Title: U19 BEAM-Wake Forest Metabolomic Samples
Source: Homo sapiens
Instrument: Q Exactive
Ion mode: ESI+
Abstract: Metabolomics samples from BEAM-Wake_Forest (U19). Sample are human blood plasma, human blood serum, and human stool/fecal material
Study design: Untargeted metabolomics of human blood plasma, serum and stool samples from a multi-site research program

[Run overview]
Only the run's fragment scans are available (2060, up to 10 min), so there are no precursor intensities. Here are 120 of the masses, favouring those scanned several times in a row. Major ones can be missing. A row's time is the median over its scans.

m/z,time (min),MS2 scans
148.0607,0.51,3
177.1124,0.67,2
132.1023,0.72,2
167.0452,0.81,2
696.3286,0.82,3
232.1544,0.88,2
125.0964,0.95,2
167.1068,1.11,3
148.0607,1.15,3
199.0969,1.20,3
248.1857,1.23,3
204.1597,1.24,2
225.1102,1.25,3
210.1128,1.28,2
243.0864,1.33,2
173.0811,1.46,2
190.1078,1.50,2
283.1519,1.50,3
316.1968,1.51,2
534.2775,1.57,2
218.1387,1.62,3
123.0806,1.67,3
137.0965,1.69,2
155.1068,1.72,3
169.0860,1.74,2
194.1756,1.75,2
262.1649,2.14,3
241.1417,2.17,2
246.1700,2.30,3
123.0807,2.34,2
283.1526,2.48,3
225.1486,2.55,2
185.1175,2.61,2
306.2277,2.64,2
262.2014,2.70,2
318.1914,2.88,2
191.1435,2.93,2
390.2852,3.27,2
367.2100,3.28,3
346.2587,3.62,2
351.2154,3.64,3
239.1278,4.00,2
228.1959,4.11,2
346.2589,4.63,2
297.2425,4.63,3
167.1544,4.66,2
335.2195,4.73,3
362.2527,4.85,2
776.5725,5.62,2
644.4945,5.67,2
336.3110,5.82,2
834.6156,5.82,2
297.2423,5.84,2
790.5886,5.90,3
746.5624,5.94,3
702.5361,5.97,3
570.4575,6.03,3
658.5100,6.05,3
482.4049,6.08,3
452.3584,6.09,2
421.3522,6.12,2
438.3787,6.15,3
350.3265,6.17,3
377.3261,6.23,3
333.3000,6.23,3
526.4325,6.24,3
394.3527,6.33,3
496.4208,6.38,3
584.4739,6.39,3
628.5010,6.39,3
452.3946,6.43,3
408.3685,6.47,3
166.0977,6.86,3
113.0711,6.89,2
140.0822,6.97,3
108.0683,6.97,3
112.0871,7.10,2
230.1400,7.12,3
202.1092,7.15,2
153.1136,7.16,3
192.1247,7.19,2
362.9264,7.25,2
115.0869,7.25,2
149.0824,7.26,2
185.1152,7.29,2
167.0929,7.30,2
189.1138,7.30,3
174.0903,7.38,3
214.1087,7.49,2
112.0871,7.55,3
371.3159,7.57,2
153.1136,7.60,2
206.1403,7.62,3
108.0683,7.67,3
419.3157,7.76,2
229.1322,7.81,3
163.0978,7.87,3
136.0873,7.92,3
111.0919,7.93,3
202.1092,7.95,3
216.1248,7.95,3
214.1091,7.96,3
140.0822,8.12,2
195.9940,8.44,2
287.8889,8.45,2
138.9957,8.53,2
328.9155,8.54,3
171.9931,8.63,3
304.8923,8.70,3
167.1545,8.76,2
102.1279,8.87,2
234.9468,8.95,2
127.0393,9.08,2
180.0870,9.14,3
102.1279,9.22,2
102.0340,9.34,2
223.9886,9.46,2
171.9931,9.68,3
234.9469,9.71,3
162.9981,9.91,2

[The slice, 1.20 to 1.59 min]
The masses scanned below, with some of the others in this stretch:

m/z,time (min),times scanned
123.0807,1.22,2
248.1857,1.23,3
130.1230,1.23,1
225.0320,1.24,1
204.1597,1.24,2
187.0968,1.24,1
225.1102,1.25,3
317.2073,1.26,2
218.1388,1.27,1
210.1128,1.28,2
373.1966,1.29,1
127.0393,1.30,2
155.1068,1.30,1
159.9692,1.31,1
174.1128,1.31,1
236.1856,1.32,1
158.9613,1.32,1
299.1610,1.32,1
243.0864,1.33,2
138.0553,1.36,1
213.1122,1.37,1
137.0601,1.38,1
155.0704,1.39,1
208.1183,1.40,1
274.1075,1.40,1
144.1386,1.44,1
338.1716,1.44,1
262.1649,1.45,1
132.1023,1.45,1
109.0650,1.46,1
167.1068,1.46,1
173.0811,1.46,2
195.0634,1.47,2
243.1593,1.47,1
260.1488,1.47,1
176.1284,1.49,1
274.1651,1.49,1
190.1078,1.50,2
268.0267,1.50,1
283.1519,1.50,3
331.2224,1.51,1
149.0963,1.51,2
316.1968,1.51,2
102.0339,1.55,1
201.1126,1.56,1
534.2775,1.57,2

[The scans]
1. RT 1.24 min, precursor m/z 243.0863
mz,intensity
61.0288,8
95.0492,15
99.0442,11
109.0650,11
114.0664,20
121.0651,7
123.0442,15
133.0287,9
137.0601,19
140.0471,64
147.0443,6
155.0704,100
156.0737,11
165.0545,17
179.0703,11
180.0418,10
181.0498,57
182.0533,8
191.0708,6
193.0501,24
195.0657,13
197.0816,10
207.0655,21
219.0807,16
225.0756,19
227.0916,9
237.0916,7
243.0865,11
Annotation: C11H15O6+; most likely C11H14O6 as [M+H]+. No structure assigned. Estimated probability 0.95. Class: Organooxygen compounds.
Structure candidates for C11H14O6 [M+H]+, most likely first: 2,3-dihydroxy-1-(4-hydroxy-3,5-dimethoxyphenyl)propan-1-one, COc1cc(C(=O)C(O)CO)cc(OC)c1O: 0.48 | methyl 2-hydroxy-2-(4-hydroxy-3,5-dimethoxyphenyl)acetate, COC(=O)C(O)c1cc(OC)c(O)c(OC)c1: 0.04 | something else: 0.48
Peak assignments: 243.0865 C11H15O6+ precursor | 225.0756 C11H13O5+ loss of H2O | 207.0655 C11H11O4+ loss of 2 H2O | 197.0816 C10H13O4+ loss of CH2O2 | 195.0657 C10H11O4+ loss of CH4O2 | 193.0501 C10H9O4+ | 181.0498 C9H9O4+ loss of C2H6O2 | 179.0703 C10H11O3+ loss of CH2O2 + H2O | 165.0545 C9H9O3+ loss of C2H6O3 | 155.0704 C8H11O3+ loss of C3H4O3 | 147.0443 C9H7O2+ | 140.0471 C7H8O3+• | 137.0601 C8H9O2+ loss of C3H6O4 | 133.0287 C8H5O2+ | 123.0442 C7H7O2+ loss of C4H8O4 | 121.0651 C8H9O+ loss of C3H6O5 | 109.0650 C7H9O+ loss of C4H6O5 | 99.0442 C5H7O2+ loss of C6H8O4 | 95.0492 C6H7O+ loss of C5H8O5 | 61.0288 C2H5O2+ loss of C9H10O4

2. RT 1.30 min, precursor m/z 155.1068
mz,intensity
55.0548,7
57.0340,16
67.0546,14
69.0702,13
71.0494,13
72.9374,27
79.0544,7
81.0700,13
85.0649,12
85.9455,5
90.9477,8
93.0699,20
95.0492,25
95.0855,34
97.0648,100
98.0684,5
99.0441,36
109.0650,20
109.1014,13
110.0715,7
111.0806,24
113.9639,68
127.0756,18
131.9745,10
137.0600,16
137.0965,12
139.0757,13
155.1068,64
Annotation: C9H15O2+; most likely C9H14O2 as [M+H]+. No structure assigned. Estimated probability 0.83.
Peak assignments: 155.1068 C9H15O2+ precursor | 139.0757 C8H11O2+ loss of CH4 | 137.0965 C9H13O+ loss of H2O | 127.0756 C7H11O2+ loss of C2H4 | 111.0806 C7H11O+ loss of C2H4O | 109.1014 C8H13+ loss of CH2O2 | 109.0650 C7H9O+ loss of C2H6O | 99.0441 C5H7O2+ loss of C4H8 | 97.0648 C6H9O+ loss of C3H6O | 95.0855 C7H11+ loss of C2H4O2 | 95.0492 C6H7O+ loss of C3H8O | 93.0699 C7H9+ loss of C2H6O2 | 85.0649 C5H9O+ loss of C4H6O | 81.0700 C6H9+ loss of C3H6O2 | 79.0544 C6H7+ loss of C3H8O2 | 71.0494 C4H7O+ loss of C5H8O | 69.0702 C5H9+ loss of C4H6O2 | 67.0546 C5H7+ loss of C4H8O2 | 57.0340 C3H5O+ loss of C6H10O | 55.0548 C4H7+ loss of C5H8O2

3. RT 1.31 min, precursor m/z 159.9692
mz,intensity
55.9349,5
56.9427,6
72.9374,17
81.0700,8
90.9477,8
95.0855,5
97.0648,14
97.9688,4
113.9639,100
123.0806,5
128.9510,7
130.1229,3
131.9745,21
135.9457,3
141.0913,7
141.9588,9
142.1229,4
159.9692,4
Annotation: Reads as inorganic or metal-containing ion. Estimated probability 0.80.

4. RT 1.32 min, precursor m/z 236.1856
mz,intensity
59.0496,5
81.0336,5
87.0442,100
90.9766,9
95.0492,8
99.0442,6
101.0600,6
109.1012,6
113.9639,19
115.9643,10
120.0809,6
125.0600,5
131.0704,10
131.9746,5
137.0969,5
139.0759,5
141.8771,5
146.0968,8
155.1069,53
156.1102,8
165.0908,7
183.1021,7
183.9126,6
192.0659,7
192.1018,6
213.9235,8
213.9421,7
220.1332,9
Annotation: Best ion formula, uncertain: C11H26NO4+. Estimated probability 0.83.
Peak assignments: 155.1069 C9H15O2+ | 137.0969 C9H13O+ | 125.0600 C7H9O2+ | 120.0809 C8H10N+ | 109.1012 C8H13+ | 101.0600 C5H9O2+ | 99.0442 C5H7O2+ | 95.0492 C6H7O+ | 87.0442 C4H7O2+ | 81.0336 C5H5O+ | 59.0496 C3H7O+ loss of C8H19NO3

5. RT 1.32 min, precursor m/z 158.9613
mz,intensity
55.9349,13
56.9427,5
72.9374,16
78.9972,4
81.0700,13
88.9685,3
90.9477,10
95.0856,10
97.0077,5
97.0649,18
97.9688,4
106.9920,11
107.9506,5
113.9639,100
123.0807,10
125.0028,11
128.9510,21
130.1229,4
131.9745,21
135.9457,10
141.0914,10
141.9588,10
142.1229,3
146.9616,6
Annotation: Reads as salt cluster ion. Estimated probability 0.80.

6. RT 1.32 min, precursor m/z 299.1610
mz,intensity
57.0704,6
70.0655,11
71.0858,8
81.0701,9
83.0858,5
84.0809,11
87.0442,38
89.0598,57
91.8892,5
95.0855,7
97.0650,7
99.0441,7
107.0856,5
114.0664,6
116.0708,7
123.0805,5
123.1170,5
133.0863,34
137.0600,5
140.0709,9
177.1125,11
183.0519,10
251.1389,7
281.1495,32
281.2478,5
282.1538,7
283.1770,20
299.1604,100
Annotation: Best ion formula, uncertain: C14H23N2O5+. Another ion of the same compound would help confirm this. Estimated probability 0.86.
Peak assignments: 299.1604 C14H23N2O5+ precursor | 281.1495 C14H21N2O4+ loss of H2O | 251.1389 C13H19N2O3+ loss of CH4O2 | 183.0519 C8H9NO4+• | 177.1125 C8H17O4+ loss of C6H6N2O | 140.0709 C7H10NO2+ loss of C7H13NO3 | 137.0600 C8H9O2+ loss of C6H14N2O3 | 133.0863 C6H13O3+ loss of C8H10N2O2 | 123.1170 C9H15+ loss of C5H8N2O5 | 123.0805 C8H11O+ loss of C6H12N2O4 | 116.0708 C5H10NO2+ loss of C9H13NO3 | 107.0856 C8H11+ loss of C6H12N2O5 | 99.0441 C5H7O2+ | 97.0650 C6H9O+ | 95.0855 C7H11+ | 89.0598 C4H9O2+ | 87.0442 C4H7O2+ | 84.0809 C5H10N+ | 83.0858 C6H11+ | 81.0701 C6H9+ | 71.0858 C5H11+ | 70.0655 C4H8N+ | 57.0704 C4H9+

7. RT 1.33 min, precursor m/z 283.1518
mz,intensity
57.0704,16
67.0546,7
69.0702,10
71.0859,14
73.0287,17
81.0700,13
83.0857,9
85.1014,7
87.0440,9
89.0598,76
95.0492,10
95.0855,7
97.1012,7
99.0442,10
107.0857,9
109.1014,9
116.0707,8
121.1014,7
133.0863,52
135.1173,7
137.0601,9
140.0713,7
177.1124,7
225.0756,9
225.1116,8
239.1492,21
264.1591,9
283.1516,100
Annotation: Best ion formula, uncertain: C13H24NaO5+. The call may need more than this one scan. Estimated probability 0.65.
Peak assignments: 283.1516 C13H24NaO5+ precursor | 177.1124 C8H17O4+ loss of C5H7NaO | 137.0601 C8H9O2+ | 135.1173 C10H15+ | 133.0863 C6H13O3+ loss of C7H11NaO2 | 121.1014 C9H13+ | 109.1014 C8H13+ loss of C5H11NaO5 | 107.0857 C8H11+ | 99.0442 C5H7O2+ loss of C8H17NaO3 | 97.1012 C7H13+ loss of C6H11NaO5 | 95.0855 C7H11+ loss of C6H13NaO5 | 95.0492 C6H7O+ | 89.0598 C4H9O2+ loss of C9H15NaO3 | 87.0440 C4H7O2+ loss of C9H17NaO3 | 85.1014 C6H13+ loss of C7H11NaO5 | 83.0857 C6H11+ | 81.0700 C6H9+ | 73.0287 C3H5O2+ | 71.0859 C5H11+ | 69.0702 C5H9+ | 67.0546 C5H7+ | 57.0704 C4H9+

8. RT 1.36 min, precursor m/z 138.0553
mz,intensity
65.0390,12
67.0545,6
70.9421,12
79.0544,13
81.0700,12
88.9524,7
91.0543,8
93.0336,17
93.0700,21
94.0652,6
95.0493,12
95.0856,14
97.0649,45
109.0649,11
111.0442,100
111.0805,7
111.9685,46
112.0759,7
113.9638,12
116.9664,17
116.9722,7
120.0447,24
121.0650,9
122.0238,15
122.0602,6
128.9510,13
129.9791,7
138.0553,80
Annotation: Best ion formula, uncertain: C7H8NO2+.

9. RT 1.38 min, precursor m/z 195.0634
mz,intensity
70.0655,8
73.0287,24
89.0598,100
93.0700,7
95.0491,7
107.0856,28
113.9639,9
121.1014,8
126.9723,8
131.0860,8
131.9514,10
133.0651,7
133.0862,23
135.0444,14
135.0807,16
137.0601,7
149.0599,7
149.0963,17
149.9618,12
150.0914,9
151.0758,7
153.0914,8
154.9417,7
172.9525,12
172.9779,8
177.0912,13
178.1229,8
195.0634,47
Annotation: Best ion formula, uncertain: C8H12NaO4+. Another ion of the same compound would help confirm this. Estimated probability 0.85.
Peak assignments: 195.0634 C8H12NaO4+ precursor | 137.0601 C8H9O2+ | 135.0444 C8H7O2+ | 95.0491 C6H7O+ loss of C2H5NaO3 | 93.0700 C7H9+ loss of CH3NaO4 | 89.0598 C4H9O2+ loss of C4H3NaO2 | 73.0287 C3H5O2+ loss of C5H7NaO2

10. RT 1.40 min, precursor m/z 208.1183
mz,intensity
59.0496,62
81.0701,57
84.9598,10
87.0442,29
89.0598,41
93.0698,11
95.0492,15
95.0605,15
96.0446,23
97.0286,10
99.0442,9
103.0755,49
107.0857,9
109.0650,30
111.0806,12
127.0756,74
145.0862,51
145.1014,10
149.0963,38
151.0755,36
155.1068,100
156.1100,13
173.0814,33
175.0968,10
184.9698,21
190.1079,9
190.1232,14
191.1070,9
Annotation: The ion is C8H18NO5+. Estimated probability 0.97.
Peak assignments: 190.1079 C8H16NO4+ loss of H2O | 173.0814 C8H13O4+ loss of H2O + NH3 | 145.0862 C7H13O3+ loss of CH5NO2 | 127.0756 C7H11O2+ | 111.0806 C7H11O+ | 109.0650 C7H9O+ | 103.0755 C5H11O2+ loss of C3H7NO3 | 99.0442 C5H7O2+ | 97.0286 C5H5O2+ | 95.0492 C6H7O+ | 93.0698 C7H9+ | 89.0598 C4H9O2+ loss of C4H9NO3 | 87.0442 C4H7O2+ loss of C4H11NO3 | 81.0701 C6H9+ | 59.0496 C3H7O+ loss of C5H11NO4

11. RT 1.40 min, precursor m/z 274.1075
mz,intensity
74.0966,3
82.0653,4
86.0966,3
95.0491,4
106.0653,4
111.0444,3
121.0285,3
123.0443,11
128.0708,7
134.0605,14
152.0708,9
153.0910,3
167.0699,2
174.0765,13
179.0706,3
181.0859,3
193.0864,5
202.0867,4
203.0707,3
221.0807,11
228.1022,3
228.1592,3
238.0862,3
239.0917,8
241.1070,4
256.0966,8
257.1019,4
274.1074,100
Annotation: C15H16NO4+; most likely C15H15NO4 as [M+H]+. No structure assigned. Estimated probability 0.85.
Structure candidates for C15H15NO4 [M+H]+, most likely first: Zelandopam, Oc1ccc(C2CNCc3c2ccc(O)c3O)cc1O: 0.16 | something else: 0.84
Peak assignments: 274.1074 C15H16NO4+ precursor | 256.0966 C15H14NO3+ loss of H2O | 238.0862 C15H12NO2+ loss of 2 H2O | 228.1022 C14H14NO2+ loss of CH2O2 | 221.0807 C12H13O4+ loss of C3H3N | 203.0707 C12H11O3+ loss of C3H5NO | 202.0867 C12H12NO2+ loss of C3H4O2 | 193.0864 C11H13O3+ loss of C4H3NO | 181.0859 C10H13O3+ loss of C5H3NO | 179.0706 C10H11O3+ loss of C5H5NO | 174.0765 C7H12NO4+ loss of C8H4 | 167.0699 C9H11O3+ loss of C6H5NO | 153.0910 C9H13O2+ loss of C6H3NO2 | 152.0708 C8H10NO2+ loss of C7H6O2 | 134.0605 C8H8NO+ loss of C7H8O3 | 128.0708 C6H10NO2+ loss of C9H6O2 | 123.0443 C7H7O2+ loss of C8H9NO2 | 121.0285 C7H5O2+ loss of C8H11NO2 | 111.0444 C6H7O2+ loss of C9H9NO2 | 106.0653 C7H8N+ loss of C8H8O4 | 95.0491 C6H7O+ loss of C9H9NO3 | 82.0653 C5H8N+ loss of C10H8O4

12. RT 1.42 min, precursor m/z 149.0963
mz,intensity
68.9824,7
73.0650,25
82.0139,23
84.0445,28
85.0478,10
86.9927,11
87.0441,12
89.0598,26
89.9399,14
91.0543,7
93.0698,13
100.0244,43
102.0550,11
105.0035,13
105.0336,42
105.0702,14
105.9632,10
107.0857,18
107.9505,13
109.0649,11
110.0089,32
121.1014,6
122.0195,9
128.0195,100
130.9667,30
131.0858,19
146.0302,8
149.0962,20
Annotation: Best ion formula, uncertain: C10H13O+. Some main peaks are unassigned, so the spectrum may be mixed.

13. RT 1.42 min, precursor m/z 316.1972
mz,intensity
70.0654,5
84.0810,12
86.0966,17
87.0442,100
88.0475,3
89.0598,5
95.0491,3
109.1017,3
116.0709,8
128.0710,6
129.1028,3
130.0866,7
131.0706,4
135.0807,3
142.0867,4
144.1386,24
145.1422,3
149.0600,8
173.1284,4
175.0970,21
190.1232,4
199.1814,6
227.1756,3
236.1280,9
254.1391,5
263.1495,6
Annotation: Low-mass fragments fit 116.0709 C5H10NO2+, 87.0442 C4H7O2+, 86.0966 C5H12N+, 84.0810 C5H10N+.

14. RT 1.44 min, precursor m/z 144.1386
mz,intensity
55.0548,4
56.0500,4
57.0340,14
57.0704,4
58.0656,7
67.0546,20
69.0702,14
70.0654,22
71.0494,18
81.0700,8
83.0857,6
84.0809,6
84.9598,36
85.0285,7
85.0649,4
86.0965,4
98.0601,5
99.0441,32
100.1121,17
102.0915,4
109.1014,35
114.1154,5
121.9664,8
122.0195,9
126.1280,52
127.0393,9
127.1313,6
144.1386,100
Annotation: C8H18NO+; most likely C8H17NO as [M+H]+. No structure assigned. Estimated probability 0.80.
Peak assignments: 144.1386 C8H18NO+ precursor | 126.1280 C8H16N+ loss of H2O | 109.1014 C8H13+ loss of H2O + NH3 | 102.0915 C5H12NO+ loss of C3H6 | 100.1121 C6H14N+ loss of C2H4O | 86.0965 C5H12N+ loss of C3H6O | 85.0649 C5H9O+ loss of C3H9N | 84.0809 C5H10N+ loss of C3H8O | 83.0857 C6H11+ loss of C2H7NO | 81.0700 C6H9+ | 71.0494 C4H7O+ loss of C4H11N | 70.0654 C4H8N+ loss of C4H10O | 69.0702 C5H9+ loss of C3H9NO | 67.0546 C5H7+ | 58.0656 C3H8N+ loss of C5H10O | 57.0704 C4H9+ loss of C4H9NO | 57.0340 C3H5O+ loss of C5H13N | 56.0500 C3H6N+ loss of C5H12O | 55.0548 C4H7+ loss of C4H11NO

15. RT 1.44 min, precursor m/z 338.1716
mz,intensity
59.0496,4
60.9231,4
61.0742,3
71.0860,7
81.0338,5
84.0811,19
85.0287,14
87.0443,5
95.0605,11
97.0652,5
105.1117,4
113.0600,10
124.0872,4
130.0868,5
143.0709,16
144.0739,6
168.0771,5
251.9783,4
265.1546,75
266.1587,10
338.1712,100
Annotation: Low-mass fragments fit 168.0771 C7H10N3O2+, 143.0709 C7H11O3+, 130.0868 C6H12NO2+, 124.0872 C6H10N3+, 113.0600 C6H9O2+, 97.0652 C6H9O+, 95.0605 C5H7N2+, 87.0443 C4H7O2+, 85.0287 C4H5O2+, 84.0811 C5H10N+, 81.0338 C5H5O+, 71.0860 C5H11+, 59.0496 C3H7O+. Ranked ion formulas (unconfirmed): C16H24N3O5+ 0.11.

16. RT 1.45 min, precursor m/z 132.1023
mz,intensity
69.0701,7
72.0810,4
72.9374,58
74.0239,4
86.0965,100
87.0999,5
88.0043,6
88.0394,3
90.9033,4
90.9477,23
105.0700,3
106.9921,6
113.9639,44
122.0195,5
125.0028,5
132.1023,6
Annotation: C6H14NO2+; most likely C6H13NO2 as [M+H]+. No structure assigned. Some main peaks are unassigned, so the spectrum may be mixed.

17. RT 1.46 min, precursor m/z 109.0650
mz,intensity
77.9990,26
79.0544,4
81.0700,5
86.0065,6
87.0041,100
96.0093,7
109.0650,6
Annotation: Best ion formula, uncertain: C7H9O+. Another ion of the same compound would help confirm this. Some main peaks are unassigned, so the spectrum may be mixed.

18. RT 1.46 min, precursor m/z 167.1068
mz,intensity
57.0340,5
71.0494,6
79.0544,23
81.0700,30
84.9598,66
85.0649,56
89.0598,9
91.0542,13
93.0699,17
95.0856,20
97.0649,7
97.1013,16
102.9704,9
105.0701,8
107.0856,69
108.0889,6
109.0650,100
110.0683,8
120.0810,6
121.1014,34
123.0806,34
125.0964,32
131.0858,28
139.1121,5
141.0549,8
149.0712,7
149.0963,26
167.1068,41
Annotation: C10H15O2+; most likely C10H14O2 as [M+H]+. No structure assigned. Estimated probability 0.82.
Peak assignments: 167.1068 C10H15O2+ precursor | 149.0963 C10H13O+ loss of H2O | 139.1121 C9H15O+ loss of CO | 131.0858 C10H11+ loss of 2 H2O | 125.0964 C8H13O+ loss of C2H2O | 123.0806 C8H11O+ loss of C2H4O | 121.1014 C9H13+ loss of CH2O2 | 109.0650 C7H9O+ loss of C3H6O | 107.0856 C8H11+ loss of C2H4O2 | 105.0701 C8H9+ loss of C2H6O2 | 97.1013 C7H13+ loss of C3H2O2 | 97.0649 C6H9O+ loss of C4H6O | 95.0856 C7H11+ loss of C3H4O2 | 93.0699 C7H9+ loss of C3H6O2 | 91.0542 C7H7+ loss of C3H8O2 | 85.0649 C5H9O+ loss of C5H6O | 81.0700 C6H9+ loss of C4H6O2 | 79.0544 C6H7+ loss of C4H8O2 | 71.0494 C4H7O+ loss of C6H8O | 57.0340 C3H5O+ loss of C7H10O

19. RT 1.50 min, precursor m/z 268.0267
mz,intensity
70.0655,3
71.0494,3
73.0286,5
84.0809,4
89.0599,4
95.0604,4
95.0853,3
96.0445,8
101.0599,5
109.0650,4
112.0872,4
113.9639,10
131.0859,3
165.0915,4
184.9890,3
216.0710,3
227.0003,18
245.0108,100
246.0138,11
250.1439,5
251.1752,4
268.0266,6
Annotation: Low-mass fragments fit 96.0445 C5H6NO+.

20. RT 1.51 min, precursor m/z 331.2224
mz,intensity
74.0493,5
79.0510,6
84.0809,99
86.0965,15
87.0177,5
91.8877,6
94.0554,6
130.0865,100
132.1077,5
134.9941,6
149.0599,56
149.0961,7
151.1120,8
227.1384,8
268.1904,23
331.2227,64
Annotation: Best ion formula, uncertain: C16H31N2O5+. This scan alone may not settle the call. Estimated probability 0.73.
Peak assignments: 331.2227 C16H31N2O5+ precursor | 268.1904 C15H26NO3+ loss of CH5NO2 | 227.1384 C11H19N2O3+ loss of C5H12O2 | 151.1120 C10H15O+ loss of C6H16N2O4 | 149.0961 C10H13O+ | 149.0599 C9H9O2+ | 130.0865 C6H12NO2+ | 86.0965 C5H12N+ | 84.0809 C5H10N+

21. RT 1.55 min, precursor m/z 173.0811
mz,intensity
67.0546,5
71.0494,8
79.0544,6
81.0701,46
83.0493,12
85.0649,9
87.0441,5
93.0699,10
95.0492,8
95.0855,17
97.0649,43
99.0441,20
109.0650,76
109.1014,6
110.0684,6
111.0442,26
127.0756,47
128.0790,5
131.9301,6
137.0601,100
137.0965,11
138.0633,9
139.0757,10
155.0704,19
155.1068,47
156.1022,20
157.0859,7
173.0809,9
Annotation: C8H13O4+; most likely C8H12O4 as [M+H]+. No structure assigned. Estimated probability 0.79.
Peak assignments: 173.0809 C8H13O4+ precursor | 155.0704 C8H11O3+ loss of H2O | 137.0601 C8H9O2+ loss of 2 H2O | 127.0756 C7H11O2+ loss of CH2O2 | 111.0442 C6H7O2+ loss of C2H6O2 | 109.0650 C7H9O+ loss of CH2O2 + H2O | 99.0441 C5H7O2+ loss of C3H6O2 | 97.0649 C6H9O+ loss of C2H4O3 | 95.0855 C7H11+ loss of CH2O4 | 95.0492 C6H7O+ loss of C2H6O3 | 93.0699 C7H9+ loss of CH4O4 | 87.0441 C4H7O2+ loss of C4H6O2 | 85.0649 C5H9O+ loss of C3H4O3 | 83.0493 C5H7O+ loss of C3H6O3 | 81.0701 C6H9+ loss of C2H4O4 | 79.0544 C6H7+ loss of C2H6O4 | 71.0494 C4H7O+ loss of C4H6O3 | 67.0546 C5H7+ loss of C3H6O4

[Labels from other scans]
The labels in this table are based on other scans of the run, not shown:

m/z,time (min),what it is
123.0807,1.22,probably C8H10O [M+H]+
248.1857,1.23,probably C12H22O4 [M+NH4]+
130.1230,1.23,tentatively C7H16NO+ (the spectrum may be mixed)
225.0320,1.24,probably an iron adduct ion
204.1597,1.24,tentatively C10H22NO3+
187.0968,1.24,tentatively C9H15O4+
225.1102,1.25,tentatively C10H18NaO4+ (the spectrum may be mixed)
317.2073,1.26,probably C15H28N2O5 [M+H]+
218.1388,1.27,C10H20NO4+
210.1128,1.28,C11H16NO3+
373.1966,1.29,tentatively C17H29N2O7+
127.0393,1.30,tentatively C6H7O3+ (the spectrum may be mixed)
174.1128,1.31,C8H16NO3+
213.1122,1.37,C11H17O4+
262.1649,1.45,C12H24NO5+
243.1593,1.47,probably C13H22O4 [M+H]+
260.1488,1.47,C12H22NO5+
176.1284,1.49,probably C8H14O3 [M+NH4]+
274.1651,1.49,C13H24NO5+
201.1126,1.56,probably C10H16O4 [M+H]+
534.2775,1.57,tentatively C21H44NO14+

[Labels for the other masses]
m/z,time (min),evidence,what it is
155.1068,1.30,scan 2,probably C9H14O2 [M+H]+
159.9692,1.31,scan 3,probably an inorganic or metal-containing ion
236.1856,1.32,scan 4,tentatively C11H26NO4+
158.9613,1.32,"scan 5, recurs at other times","probably a salt cluster ion (perhaps background, or a peak's tail)"
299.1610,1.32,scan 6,tentatively C14H23N2O5+
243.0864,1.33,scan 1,probably C11H14O6 [M+H]+
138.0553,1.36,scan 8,tentatively C7H8NO2+
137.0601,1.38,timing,probably [M+H-2H2O]+ of the molecule that gives 173.0811 (C8H12O4)
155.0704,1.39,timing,probably [M+H-H2O]+ of the molecule that gives 173.0811 (C8H12O4)
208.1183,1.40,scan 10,C8H18NO5+
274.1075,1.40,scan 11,probably C15H15NO4 [M+H]+
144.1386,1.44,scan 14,probably C8H17NO [M+H]+
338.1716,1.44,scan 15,unlabelled
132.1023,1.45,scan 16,probably C6H13NO2 [M+H]+ (the spectrum may be mixed)
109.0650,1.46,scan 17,tentatively C7H9O+ (the spectrum may be mixed)
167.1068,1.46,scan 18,probably C10H14O2 [M+H]+
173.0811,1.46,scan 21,probably C8H12O4 [M+H]+
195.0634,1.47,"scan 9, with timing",probably [M+Na]+ of the molecule that gives 173.0811 (C8H12O4)
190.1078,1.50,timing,probably [M+NH4]+ of the molecule that gives 173.0811 (C8H12O4)
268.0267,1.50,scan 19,unlabelled
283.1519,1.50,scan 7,tentatively C13H24NaO5+
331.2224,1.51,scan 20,tentatively C16H31N2O5+
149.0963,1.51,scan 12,tentatively C10H13O+ (the spectrum may be mixed)
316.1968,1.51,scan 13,unlabelled
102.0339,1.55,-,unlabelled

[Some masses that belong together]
- At 1.46 min, 5 masses probably come from one molecule, C8H12O4: 173.0811 [M+H]+, 195.0634 [M+Na]+, 190.1078 [M+NH4]+, 155.0704 [M+H-H2O]+ and 137.0601 [M+H-2H2O]+.